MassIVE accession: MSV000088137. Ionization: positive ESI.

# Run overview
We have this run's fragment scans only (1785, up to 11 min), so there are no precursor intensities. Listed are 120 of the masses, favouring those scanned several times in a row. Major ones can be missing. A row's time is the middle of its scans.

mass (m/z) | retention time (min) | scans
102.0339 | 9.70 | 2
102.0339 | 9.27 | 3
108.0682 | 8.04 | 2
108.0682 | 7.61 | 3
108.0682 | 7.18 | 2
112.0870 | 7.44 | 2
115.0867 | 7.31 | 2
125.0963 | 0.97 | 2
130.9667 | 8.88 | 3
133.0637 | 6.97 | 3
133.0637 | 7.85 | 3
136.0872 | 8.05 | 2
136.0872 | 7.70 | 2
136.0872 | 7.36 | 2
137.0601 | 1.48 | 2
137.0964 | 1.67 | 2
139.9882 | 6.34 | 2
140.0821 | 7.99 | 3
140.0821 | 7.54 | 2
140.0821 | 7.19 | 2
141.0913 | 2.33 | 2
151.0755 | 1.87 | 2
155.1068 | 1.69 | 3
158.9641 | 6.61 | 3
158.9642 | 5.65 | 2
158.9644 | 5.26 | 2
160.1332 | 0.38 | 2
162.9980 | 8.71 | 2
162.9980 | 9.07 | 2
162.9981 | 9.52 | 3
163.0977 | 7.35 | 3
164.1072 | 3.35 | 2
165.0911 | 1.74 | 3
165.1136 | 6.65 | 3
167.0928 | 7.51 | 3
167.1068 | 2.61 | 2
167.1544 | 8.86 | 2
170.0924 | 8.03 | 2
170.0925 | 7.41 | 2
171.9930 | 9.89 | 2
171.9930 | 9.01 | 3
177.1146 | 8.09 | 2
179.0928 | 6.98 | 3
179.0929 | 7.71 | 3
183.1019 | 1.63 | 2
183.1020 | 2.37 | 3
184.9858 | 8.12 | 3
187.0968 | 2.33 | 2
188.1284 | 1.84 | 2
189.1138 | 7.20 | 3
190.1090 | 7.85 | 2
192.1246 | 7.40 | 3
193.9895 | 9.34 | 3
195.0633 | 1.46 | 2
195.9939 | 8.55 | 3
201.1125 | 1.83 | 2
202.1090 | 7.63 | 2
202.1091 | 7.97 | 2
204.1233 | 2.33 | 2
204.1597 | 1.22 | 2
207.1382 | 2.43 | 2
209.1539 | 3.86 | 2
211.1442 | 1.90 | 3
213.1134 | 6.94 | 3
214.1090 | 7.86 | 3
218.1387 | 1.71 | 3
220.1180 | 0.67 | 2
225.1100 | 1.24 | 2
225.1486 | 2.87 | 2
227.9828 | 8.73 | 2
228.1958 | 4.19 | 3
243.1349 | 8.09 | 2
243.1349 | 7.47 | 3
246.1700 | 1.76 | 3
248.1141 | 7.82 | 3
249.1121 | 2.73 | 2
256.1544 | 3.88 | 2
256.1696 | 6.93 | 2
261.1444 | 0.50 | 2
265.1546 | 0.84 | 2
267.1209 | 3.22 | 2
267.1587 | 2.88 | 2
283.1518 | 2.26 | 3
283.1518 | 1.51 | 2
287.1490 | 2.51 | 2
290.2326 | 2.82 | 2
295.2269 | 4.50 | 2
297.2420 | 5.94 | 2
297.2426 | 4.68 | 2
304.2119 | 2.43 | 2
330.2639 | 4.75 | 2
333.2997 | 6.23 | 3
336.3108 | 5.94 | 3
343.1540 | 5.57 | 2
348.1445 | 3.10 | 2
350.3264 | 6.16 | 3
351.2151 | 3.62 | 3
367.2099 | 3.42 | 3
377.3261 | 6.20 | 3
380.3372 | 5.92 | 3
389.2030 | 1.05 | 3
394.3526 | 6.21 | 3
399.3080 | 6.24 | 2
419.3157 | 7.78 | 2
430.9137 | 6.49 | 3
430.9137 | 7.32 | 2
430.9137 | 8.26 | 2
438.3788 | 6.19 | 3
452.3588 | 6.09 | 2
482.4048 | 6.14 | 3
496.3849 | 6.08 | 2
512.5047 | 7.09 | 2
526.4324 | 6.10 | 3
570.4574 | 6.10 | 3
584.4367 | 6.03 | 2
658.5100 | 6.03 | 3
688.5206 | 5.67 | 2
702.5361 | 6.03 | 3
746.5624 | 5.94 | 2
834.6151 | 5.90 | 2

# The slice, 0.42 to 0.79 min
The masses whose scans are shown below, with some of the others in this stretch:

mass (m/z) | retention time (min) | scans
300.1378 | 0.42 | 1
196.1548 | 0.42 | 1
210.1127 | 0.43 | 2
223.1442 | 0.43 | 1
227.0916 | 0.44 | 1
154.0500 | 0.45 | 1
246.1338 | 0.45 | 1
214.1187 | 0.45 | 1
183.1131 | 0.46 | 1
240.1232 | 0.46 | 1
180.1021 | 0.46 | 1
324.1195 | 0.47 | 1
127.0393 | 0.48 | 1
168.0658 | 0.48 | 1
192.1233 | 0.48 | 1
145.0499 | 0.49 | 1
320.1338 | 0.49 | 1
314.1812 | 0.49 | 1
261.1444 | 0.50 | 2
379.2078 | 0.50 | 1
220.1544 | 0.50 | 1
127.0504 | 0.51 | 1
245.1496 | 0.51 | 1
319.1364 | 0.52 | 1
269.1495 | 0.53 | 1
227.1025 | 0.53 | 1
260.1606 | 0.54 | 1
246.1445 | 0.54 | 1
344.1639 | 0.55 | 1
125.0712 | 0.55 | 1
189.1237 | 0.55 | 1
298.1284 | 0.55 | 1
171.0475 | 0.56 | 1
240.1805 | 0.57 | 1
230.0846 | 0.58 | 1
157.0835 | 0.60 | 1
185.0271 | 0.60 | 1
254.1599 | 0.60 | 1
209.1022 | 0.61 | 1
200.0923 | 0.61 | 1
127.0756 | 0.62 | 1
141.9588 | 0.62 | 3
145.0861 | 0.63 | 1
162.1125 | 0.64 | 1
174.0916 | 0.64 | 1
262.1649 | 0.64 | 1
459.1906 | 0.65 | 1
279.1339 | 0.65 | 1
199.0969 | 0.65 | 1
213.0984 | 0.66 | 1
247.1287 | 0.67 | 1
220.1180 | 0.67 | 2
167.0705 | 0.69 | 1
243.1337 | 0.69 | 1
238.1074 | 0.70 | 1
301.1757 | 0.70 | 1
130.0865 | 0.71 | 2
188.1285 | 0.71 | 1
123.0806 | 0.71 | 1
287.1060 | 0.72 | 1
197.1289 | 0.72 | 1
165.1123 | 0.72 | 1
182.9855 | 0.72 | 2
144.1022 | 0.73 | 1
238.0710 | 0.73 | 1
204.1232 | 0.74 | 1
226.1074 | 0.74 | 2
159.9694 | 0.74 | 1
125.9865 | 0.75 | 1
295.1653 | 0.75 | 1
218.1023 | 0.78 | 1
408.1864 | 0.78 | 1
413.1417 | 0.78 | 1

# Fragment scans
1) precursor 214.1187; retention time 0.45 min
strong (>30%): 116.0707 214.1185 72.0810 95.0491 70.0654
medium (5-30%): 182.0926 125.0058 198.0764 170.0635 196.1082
Likely formula C9H15N3O3 ([M+H]+, ion C9H16N3O3+). Confidence 0.85.
Possible structures for C9H15N3O3 [M+H]+ (probability):
  CC(C)C(NC(=O)C=CC(=N)N)C(=O)O (in silico), p=0.13
  none of these, p=0.87

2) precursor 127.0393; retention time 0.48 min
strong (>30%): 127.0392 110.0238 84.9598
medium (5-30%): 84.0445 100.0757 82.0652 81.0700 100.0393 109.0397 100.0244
Tentative composition C6H7O3+. A better scan would help confirm this.

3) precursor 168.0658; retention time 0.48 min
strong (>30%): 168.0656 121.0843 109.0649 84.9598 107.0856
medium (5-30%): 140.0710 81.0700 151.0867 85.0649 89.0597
Neutral losses: CO to 140.0710. Likely formula C8H9NO3 ([M+H]+, ion C8H10NO3+).

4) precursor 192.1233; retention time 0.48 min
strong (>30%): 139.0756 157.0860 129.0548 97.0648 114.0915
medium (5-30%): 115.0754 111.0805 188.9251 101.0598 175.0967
Fragment formulas: 157.0860 C8H13O3+, 139.0756 C8H11O2+, 129.0548 C6H9O3+, 97.0648 C6H9O+. The ion is C8H18NO4+. Confidence 1.00.

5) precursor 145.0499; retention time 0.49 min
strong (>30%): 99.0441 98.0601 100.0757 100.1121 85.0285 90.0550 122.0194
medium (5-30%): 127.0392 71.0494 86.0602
Neutral losses: H2O to 127.0392, CH2O2 to 99.0441, C2H4O2 to 85.0285, C2H2O3 to 71.0494. Fragments with one fitting formula: 127.0392 C6H7O3+, 99.0441 C5H7O2+, 85.0285 C4H5O2+, 71.0494 C4H7O+. No formula scored well. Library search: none.

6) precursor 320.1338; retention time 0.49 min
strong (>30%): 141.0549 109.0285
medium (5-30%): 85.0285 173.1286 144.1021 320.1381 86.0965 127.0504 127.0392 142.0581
Likely formula C13H18O8 ([M+NH4]+, ion C13H22NO8+). Confidence 0.95. Class: Organooxygen compounds.
Possible structures for C13H18O8 [M+NH4]+ (probability):
  Methoxybenzenediol + O-Hex, COc1cc(O)ccc1OC1OC(CO)C(O)C(O)C1O, p=0.26
  COc1cc(O)cc(OC2OC(CO)C(O)C(O)C2O)c1, p=0.13
  Tachioside, COc1cc(OC2OC(CO)C(O)C(O)C2O)ccc1O, p=0.12
  COc1ccc(O)c(OC2OC(CO)C(O)C(O)C2O)c1, p=0.07
  COc1c(O)cccc1OC1OC(CO)C(O)C(O)C1O, p=0.06
  none of these, p=0.36

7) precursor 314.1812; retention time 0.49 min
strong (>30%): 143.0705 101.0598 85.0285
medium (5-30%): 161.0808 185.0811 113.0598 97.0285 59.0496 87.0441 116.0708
Likely formula C12H24O8 ([M+NH4]+, ion C12H28NO8+). Confidence 0.81.

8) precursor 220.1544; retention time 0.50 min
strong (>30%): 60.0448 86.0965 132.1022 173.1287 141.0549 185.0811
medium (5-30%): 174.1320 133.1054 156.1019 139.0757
Likely formula C10H21NO4 ([M+H]+, ion C10H22NO4+). Confidence 0.92.

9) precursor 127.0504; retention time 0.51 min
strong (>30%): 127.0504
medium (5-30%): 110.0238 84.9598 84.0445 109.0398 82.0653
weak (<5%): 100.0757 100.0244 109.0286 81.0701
Neutral losses: NH3 to 110.0238, H2O to 109.0398, HNCO to 84.0445. Likely Thymine, Cc1cnc(O)nc1O (C5H6N2O2, [M+H]+). Confidence 0.85.
Possible structures for C5H6N2O2 [M+H]+ (probability):
  Thymine, Cc1cnc(O)nc1O, p=0.85
  none of these, p=0.15

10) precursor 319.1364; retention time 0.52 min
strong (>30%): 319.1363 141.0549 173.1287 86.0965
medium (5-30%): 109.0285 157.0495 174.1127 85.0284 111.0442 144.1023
Appears at about the same time as scan 7, and the two masses fit one molecule, C12H24O8, as [M+NH4]+ there and [M+Na]+ here. Without that clue: Fragments with one fitting formula: 174.1127 C8H16NO3+, 173.1287 C8H17N2O2+, 141.0549 C7H9O3+, 109.0285 C6H5O2+, 86.0965 C5H12N+. No formula scored well. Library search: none.

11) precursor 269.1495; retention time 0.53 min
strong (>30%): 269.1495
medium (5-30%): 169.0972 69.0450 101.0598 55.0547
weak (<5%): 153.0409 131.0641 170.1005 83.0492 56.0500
Tentative composition C13H21N2O4+. Confidence 0.69.
Possible structures for C13H21N2O4 [M]+ (probability):
  O=C(O)CCCCn1cc[n+](CCCCC(=O)O)c1 (in silico), p=0.17
  none of these, p=0.83

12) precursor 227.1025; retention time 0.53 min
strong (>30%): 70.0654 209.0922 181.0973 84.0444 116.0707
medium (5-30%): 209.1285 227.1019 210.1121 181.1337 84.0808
Neutral losses: H2O to 209.0922, CH2O2 to 181.0973. Assigned ions: 209.0922 C10H13N2O3+, 181.0973 C9H13N2O2+, 84.0444 C4H6NO+, 70.0654 C4H8N+. [M+H]+ of C10H14N2O4; probably Cyclo(Pro-Glu), O=C(O)CCC1NC(=O)C2CCCN2C1=O or a near isomer. Confidence 0.72. Class: Carboxylic acids and derivatives.

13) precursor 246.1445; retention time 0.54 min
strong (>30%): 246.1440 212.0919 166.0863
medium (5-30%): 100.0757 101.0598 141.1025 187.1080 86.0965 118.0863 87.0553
Likely formula C10H19N3O4 ([M+H]+, ion C10H20N3O4+). Confidence 0.99. Class: Carboxylic acids and derivatives.
Possible structures for C10H19N3O4 [M+H]+ (probability):
  Asparaginyl-Isoleucine, CCC(C)C(NC(=O)C(N)CC(N)=O)C(=O)O, p=0.06
  Asn-Leu, CC(C)CC(NC(=O)C(N)CC(N)=O)C(=O)O, p=0.05
  none of these, p=0.89

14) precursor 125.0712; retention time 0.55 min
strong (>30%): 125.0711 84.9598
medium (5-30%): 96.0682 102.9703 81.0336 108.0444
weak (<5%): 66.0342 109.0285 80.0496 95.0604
Tentative composition C6H9N2O+. A better scan would help confirm this.

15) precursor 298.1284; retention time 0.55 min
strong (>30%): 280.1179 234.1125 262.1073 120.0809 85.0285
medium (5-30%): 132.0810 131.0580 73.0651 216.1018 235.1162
Fragments: 280.1179 C14H18NO5+, 262.1073 C14H16NO4+, 234.1125 C13H16NO3+. Likely formula C14H19NO6 ([M+H]+, ion C14H20NO6+). Confidence 0.94. Class: Carboxylic acids and derivatives.
Possible structures for C14H19NO6 [M+H]+ (probability):
  O=C(O)C(Cc1ccccc1)NCC1(O)OCC(O)C1O, p=0.24
  O=C(O)C(Cc1ccccc1)NCC(=O)C(O)C(O)CO, p=0.19
  none of these, p=0.57

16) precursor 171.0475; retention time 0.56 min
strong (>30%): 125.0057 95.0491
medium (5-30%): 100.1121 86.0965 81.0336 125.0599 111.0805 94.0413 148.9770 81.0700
Neutral losses: C2H6O to 125.0057. Fragments with one fitting formula: 125.0599 C7H9O2+, 111.0805 C7H11O+, 95.0491 C6H7O+, 81.0700 C6H9+, 81.0336 C5H5O+. No formula scored well. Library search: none.

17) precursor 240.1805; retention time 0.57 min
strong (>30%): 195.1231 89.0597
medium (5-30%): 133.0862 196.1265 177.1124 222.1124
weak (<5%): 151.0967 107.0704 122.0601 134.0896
Neutral losses: C2H7N to 195.1231. Likely 3,6,9,12-Tetraoxatetradecan-1-ol, CCOCCOCCOCCOCCO (C10H22O5, [M+NH4]+). Confidence 0.72. Class: Organooxygen compounds.
Possible structures for C10H22O5 [M+NH4]+ (probability):
  3,6,9,12-Tetraoxatetradecan-1-ol, CCOCCOCCOCCOCCO, p=0.72
  none of these, p=0.28

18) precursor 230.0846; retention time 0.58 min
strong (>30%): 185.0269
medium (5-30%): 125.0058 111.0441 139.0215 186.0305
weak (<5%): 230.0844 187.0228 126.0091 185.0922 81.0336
Tentative composition C10H16NO3S+. Confidence 0.55.

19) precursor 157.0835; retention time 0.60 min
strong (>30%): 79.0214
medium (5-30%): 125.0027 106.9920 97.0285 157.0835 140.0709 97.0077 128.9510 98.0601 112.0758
Tentative composition C6H14NaO3+. A better scan would help confirm this. Some main peaks are unassigned, so the spectrum may be mixed.

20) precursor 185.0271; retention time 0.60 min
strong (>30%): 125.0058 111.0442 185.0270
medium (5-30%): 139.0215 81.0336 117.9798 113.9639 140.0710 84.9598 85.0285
Neutral losses: CH2O2 to 139.0215, C2H4O2 to 125.0058. Fragment formulas: 139.0215 C7H7OS+, 125.0058 C6H5OS+, 111.0442 C6H7O2+, 85.0285 C4H5O2+, 81.0336 C5H5O+. Tentative composition C8H9O3S+. Confidence 0.68.
Possible structures for C8H8O3S [M+H]+ (probability):
  2-(4-hydroxyphenyl)sulfanylacetic acid, O=C(O)CSc1ccc(O)cc1, p=0.26
  none of these, p=0.74

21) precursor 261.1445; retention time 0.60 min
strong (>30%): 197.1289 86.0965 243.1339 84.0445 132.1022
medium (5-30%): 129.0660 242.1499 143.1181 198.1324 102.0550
Assigned product ions: 197.1289 C10H17N2O2+, 86.0965 C5H12N+. Likely formula C11H20N2O5 ([M+H]+, ion C11H21N2O5+). Confidence 0.97. Class: Carboxylic acids and derivatives.
Possible structures for C11H20N2O5 [M+H]+ (probability):
  glutamylisoleucine, CCC(C)C(NC(=O)C(N)CCC(=O)O)C(=O)O, p=0.43
  Glu-Leu, CC(C)CC(NC(=O)C(N)CCC(=O)O)C(=O)O, p=0.03
  gamma-Glu-Ile, CCC(C)C(NC(=O)CCC(N)C(=O)O)C(=O)O, p=0.03
  none of these, p=0.51

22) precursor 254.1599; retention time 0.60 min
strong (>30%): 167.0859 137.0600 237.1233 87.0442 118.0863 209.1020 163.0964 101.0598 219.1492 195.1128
Neutral losses: C2H7N to 209.1020, C3H9NO2 to 163.0964. Tentative composition C10H24NO6+. A better scan would help confirm this.

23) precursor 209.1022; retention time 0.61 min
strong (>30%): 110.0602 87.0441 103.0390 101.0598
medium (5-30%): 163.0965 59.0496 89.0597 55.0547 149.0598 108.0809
Neutral losses: CH2O2 to 163.0965. Fragments: 103.0390 C4H7O3+, 87.0441 C4H7O2+. The ion is C8H17O6+. Confidence 0.97.

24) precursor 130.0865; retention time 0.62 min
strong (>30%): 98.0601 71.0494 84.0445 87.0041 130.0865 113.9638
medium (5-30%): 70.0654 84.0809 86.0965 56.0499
Neutral losses: CH4O to 98.0601, CH2O2 to 84.0809, C2H6O to 84.0445, C2H4O2 to 70.0654. Peaks explained: 98.0601 C5H8NO+, 71.0494 C4H7O+. Likely formula C6H11NO2 ([M+H]+, ion C6H12NO2+). Confidence 0.73.

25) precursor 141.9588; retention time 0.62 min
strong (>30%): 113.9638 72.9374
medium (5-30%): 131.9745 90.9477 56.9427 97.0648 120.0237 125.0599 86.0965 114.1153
Likely inorganic or metal-containing ion. Confidence 0.80.

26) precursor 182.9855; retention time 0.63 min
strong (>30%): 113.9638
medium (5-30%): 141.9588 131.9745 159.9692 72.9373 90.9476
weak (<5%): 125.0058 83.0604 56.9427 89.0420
Likely inorganic or metal-containing ion. Confidence 0.80.

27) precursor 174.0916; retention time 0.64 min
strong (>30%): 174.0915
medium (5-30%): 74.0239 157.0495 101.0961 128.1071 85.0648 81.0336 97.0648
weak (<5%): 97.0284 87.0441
Tentative composition C11H12NO+. A better scan would help confirm this.

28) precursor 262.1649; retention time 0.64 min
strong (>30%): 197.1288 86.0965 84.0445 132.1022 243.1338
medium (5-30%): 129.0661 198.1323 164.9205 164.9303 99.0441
Tentative composition C12H24NO5+. A better scan would help confirm this. Confidence 0.71.

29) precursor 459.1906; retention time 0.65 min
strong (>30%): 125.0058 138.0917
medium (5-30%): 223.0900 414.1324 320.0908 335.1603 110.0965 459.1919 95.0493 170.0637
Neutral losses: C2H7N to 414.1324. Assigned ions: 223.0900 C11H15N2OS+, 138.0917 C8H12NO+, 125.0058 C6H5OS+. Likely formula C19H30N4O7S ([M+H]+, ion C19H31N4O7S+). Confidence 0.74.

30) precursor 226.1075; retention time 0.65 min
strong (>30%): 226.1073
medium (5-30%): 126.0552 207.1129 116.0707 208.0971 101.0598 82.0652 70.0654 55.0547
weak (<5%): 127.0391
Neutral losses: H2O to 208.0971. Likely formula C11H15NO4 ([M+H]+, ion C11H16NO4+). Confidence 0.74.

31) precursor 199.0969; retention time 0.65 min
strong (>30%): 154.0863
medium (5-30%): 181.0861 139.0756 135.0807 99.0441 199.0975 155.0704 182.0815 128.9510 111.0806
Neutral losses: H2O to 181.0861, C2H4O2 to 139.0756, CH2O2 + H2O to 135.0807. The ion is C10H15O4+. Confidence 0.93.

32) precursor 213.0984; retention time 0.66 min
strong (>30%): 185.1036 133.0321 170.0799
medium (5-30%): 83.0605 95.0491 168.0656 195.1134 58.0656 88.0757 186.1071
Neutral losses: CO to 185.1036. Fragment formulas: 185.1036 C7H13N4O2+, 95.0491 C6H7O+, 88.0757 C4H10NO+, 83.0605 C4H7N2+, 58.0656 C3H8N+. Likely formula C8H12N4O3 ([M+H]+, ion C8H13N4O3+). Confidence 0.84.
Possible structures for C8H12N4O3 [M+H]+ (probability):
  CN(C=O)c1c(N)n(C)c(=O)n(C)c1=O, p=0.48
  none of these, p=0.52

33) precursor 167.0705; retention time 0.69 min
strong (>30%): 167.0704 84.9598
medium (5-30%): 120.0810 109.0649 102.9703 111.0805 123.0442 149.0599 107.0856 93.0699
Fragments with one fitting formula: 123.0442 C7H7O2+, 111.0805 C7H11O+, 109.0649 C7H9O+, 107.0856 C8H11+, 93.0699 C7H9+. No formula scored well. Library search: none.

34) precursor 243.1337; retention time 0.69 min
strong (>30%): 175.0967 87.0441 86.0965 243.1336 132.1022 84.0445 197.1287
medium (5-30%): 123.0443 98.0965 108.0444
Elutes with scan 30, and together they fit one molecule, C11H15NO4, as [M+H]+ there and [M+NH4]+ here. So this ion is probably C11H19N2O4+.

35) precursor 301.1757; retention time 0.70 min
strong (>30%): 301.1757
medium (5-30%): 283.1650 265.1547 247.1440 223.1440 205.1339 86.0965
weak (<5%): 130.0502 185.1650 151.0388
Tentative composition C14H25N2O5+. Confidence 0.59.
Possible structures for C14H24N2O5 [M+H]+ (probability):
  CC12CN3CC(C)(CN(C1)C3C(O)C(O)C(O)CO)C2=O, p=0.16
  1-(6-pentylpyrazin-2-yl)pentane-1,2,3,4,5-pentol, CCCCCc1cncc(C(O)C(O)C(O)C(O)CO)n1, p=0.05
  none of these, p=0.79

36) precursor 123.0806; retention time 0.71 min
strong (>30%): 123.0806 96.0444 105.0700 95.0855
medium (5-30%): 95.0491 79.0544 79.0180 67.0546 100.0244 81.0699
Neutral losses: H2O to 105.0700, CO to 95.0855, C2H4 to 95.0491. Likely formula C8H10O ([M+H]+, ion C8H11O+). Confidence 0.83.
Possible structures for C8H10O [M+H]+ (probability):
  1-Phenylethanol, CC(O)c1ccccc1, p=0.12
  2-Phenylethanol, OCCc1ccccc1, p=0.05
  2-Methylbenzyl alcohol, Cc1ccccc1CO, p=0.05
  none of these, p=0.78

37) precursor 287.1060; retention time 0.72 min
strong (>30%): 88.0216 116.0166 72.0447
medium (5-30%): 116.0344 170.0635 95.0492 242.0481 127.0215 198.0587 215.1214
Neutral losses: C2H7N to 242.0481. Likely formula C12H18N2O4S ([M+H]+, ion C12H19N2O4S+). Confidence 0.83.
Possible structures for C12H18N2O4S [M+H]+ (probability):
  CN(C)Cc1ccc(CSCCNC(=O)C(=O)O)o1 (in silico), p=0.22
  none of these, p=0.78

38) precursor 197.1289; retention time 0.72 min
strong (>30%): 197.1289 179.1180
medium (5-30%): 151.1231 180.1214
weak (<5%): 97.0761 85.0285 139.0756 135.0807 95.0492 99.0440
Fragments: 179.1180 C10H15N2O+, 151.1231 C9H15N2+, 139.0756 C8H11O2+, 97.0761 C5H9N2+, 85.0285 C4H5O2+. Tentative composition C10H17N2O2+. Confidence 0.83.

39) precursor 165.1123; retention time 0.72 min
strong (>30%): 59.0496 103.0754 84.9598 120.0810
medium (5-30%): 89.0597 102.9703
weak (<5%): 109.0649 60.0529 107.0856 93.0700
Fragments with one fitting formula: 120.0810 C8H10N+, 103.0754 C5H11O2+, 89.0597 C4H9O2+, 59.0496 C3H7O+. No formula scored well. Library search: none.

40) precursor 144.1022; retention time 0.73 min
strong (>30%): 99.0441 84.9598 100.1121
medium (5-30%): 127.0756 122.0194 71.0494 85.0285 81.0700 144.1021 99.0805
Neutral losses: NH3 to 127.0756, CO2 to 100.1121, C2H7N to 99.0441, C3H9N to 85.0285. Assigned ions: 127.0756 C7H11O2+, 100.1121 C6H14N+, 99.0441 C5H7O2+. Tentative composition C7H14NO2+. Confidence 0.56.

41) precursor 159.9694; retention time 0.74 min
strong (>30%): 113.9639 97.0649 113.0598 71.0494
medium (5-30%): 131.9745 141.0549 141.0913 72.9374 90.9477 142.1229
Likely inorganic or metal-containing ion. Confidence 0.80.

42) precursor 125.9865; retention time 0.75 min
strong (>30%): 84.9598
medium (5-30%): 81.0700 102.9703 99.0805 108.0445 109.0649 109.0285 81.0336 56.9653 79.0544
Probably not a sample metabolite as such: calcium adduct ion, CaC3H4NO2+. Confidence 0.65.

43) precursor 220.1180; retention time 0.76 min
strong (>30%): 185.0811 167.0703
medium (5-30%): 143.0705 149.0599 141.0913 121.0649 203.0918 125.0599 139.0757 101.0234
The ion is C9H18NO5+. Confidence 1.00.

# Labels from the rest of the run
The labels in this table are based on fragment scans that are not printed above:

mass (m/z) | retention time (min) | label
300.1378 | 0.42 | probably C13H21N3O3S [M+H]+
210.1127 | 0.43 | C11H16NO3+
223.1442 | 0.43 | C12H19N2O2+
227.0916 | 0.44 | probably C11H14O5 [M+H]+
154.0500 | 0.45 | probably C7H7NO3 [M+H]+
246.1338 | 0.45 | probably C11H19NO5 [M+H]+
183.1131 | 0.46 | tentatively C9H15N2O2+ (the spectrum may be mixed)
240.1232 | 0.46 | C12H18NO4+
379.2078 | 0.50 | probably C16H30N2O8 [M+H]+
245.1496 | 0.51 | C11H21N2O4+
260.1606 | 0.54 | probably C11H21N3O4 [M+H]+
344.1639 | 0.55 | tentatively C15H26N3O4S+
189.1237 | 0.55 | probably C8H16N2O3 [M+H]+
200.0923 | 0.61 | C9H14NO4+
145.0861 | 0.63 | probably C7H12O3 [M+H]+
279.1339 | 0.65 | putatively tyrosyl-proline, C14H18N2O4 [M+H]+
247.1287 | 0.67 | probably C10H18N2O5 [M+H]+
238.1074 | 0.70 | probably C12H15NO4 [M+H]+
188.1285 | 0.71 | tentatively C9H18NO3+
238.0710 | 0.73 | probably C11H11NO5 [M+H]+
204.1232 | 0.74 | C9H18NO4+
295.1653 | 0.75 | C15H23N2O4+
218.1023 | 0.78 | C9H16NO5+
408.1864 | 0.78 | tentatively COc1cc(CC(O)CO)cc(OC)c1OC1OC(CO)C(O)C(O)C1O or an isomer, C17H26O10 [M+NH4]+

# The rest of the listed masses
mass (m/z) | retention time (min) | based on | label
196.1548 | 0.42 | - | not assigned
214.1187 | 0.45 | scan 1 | probably C9H15N3O3 [M+H]+
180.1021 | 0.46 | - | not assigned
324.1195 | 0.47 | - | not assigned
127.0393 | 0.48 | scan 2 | tentatively C6H7O3+
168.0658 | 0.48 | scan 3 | probably C8H9NO3 [M+H]+
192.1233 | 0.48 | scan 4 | C8H18NO4+
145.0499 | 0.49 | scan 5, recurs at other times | not assigned (perhaps background, or a peak's tail)
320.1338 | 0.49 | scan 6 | probably C13H18O8 [M+NH4]+
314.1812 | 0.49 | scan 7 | probably C12H24O8 [M+NH4]+
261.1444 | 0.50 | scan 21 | probably C11H20N2O5 [M+H]+
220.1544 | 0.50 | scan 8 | probably C10H21NO4 [M+H]+
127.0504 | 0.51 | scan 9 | likely Thymine, C5H6N2O2 [M+H]+
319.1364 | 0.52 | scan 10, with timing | probably [M+Na]+ of the molecule that gives 314.1812 (C12H24O8)
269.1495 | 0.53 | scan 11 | tentatively C13H21N2O4+
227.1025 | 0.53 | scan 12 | likely Cyclo(Pro-Glu) or an isomer, C10H14N2O4 [M+H]+
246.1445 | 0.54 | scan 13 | probably C10H19N3O4 [M+H]+
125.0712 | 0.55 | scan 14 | tentatively C6H9N2O+
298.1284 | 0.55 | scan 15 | probably C14H19NO6 [M+H]+
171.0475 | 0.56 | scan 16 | not assigned
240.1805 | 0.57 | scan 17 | likely 3,6,9,12-Tetraoxatetradecan-1-ol, C10H22O5 [M+NH4]+, usually a lab contaminant
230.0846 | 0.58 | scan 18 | tentatively C10H16NO3S+
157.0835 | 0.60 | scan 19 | tentatively C6H14NaO3+ (the spectrum may be mixed)
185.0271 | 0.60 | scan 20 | tentatively C8H9O3S+
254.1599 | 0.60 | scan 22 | tentatively C10H24NO6+
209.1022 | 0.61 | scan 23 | C8H17O6+
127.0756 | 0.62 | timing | probably [M+H-H2O]+ of the molecule that gives 145.0861 (C7H12O3)
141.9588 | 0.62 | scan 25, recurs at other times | probably an inorganic or metal-containing ion (perhaps background, or a peak's tail)
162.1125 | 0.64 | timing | probably [M+NH4]+ of the molecule that gives 145.0861 (C7H12O3)
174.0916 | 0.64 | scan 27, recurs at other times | tentatively C11H12NO+ (perhaps background, or a peak's tail)
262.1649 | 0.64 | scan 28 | tentatively C12H24NO5+
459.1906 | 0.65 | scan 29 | probably C19H30N4O7S [M+H]+
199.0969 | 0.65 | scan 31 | C10H15O4+
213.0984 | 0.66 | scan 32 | probably C8H12N4O3 [M+H]+
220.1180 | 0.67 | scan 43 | C9H18NO5+
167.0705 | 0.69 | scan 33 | not assigned
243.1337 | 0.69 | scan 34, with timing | probably [M+NH4]+ of the molecule that gives 226.1074 (C11H15NO4)
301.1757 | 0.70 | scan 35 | tentatively C14H25N2O5+
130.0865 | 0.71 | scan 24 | probably C6H11NO2 [M+H]+
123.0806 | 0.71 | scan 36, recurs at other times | probably C8H10O [M+H]+ (perhaps background, or a peak's tail)
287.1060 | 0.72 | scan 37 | probably C12H18N2O4S [M+H]+
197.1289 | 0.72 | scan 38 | tentatively C10H17N2O2+
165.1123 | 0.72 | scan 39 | not assigned
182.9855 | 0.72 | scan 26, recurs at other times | probably an inorganic or metal-containing ion (perhaps background, or a peak's tail)
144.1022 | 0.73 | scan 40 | tentatively C7H14NO2+
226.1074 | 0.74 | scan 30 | probably C11H15NO4 [M+H]+
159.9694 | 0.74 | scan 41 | probably an inorganic or metal-containing ion
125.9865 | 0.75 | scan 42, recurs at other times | probably a calcium adduct ion (perhaps background, or a peak's tail)
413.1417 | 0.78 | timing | probably [M+Na]+ of the molecule that gives 408.1864 (tentatively COc1cc(CC(O)CO)cc(OC)c1OC1OC(CO)C(O)C(O)C1O or an isomer)

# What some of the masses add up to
- At 0.49 min, 2 masses probably come from one molecule, C12H24O8: 314.1812 [M+NH4]+ and 319.1364 [M+Na]+.
- At 0.63 min, 3 masses probably come from one molecule, C7H12O3: 145.0861 [M+H]+, 162.1125 [M+NH4]+ and 127.0756 [M+H-H2O]+.
- At 0.74 min, 2 masses probably come from one molecule, C11H15NO4: 226.1074 [M+H]+ and 243.1337 [M+NH4]+.
- At 0.78 min, 2 masses probably come from one molecule, tentatively COc1cc(CC(O)CO)cc(OC)c1OC1OC(CO)C(O)C(O)C1O or an isomer (C17H26O10): 408.1864 [M+NH4]+ and 413.1417 [M+Na]+.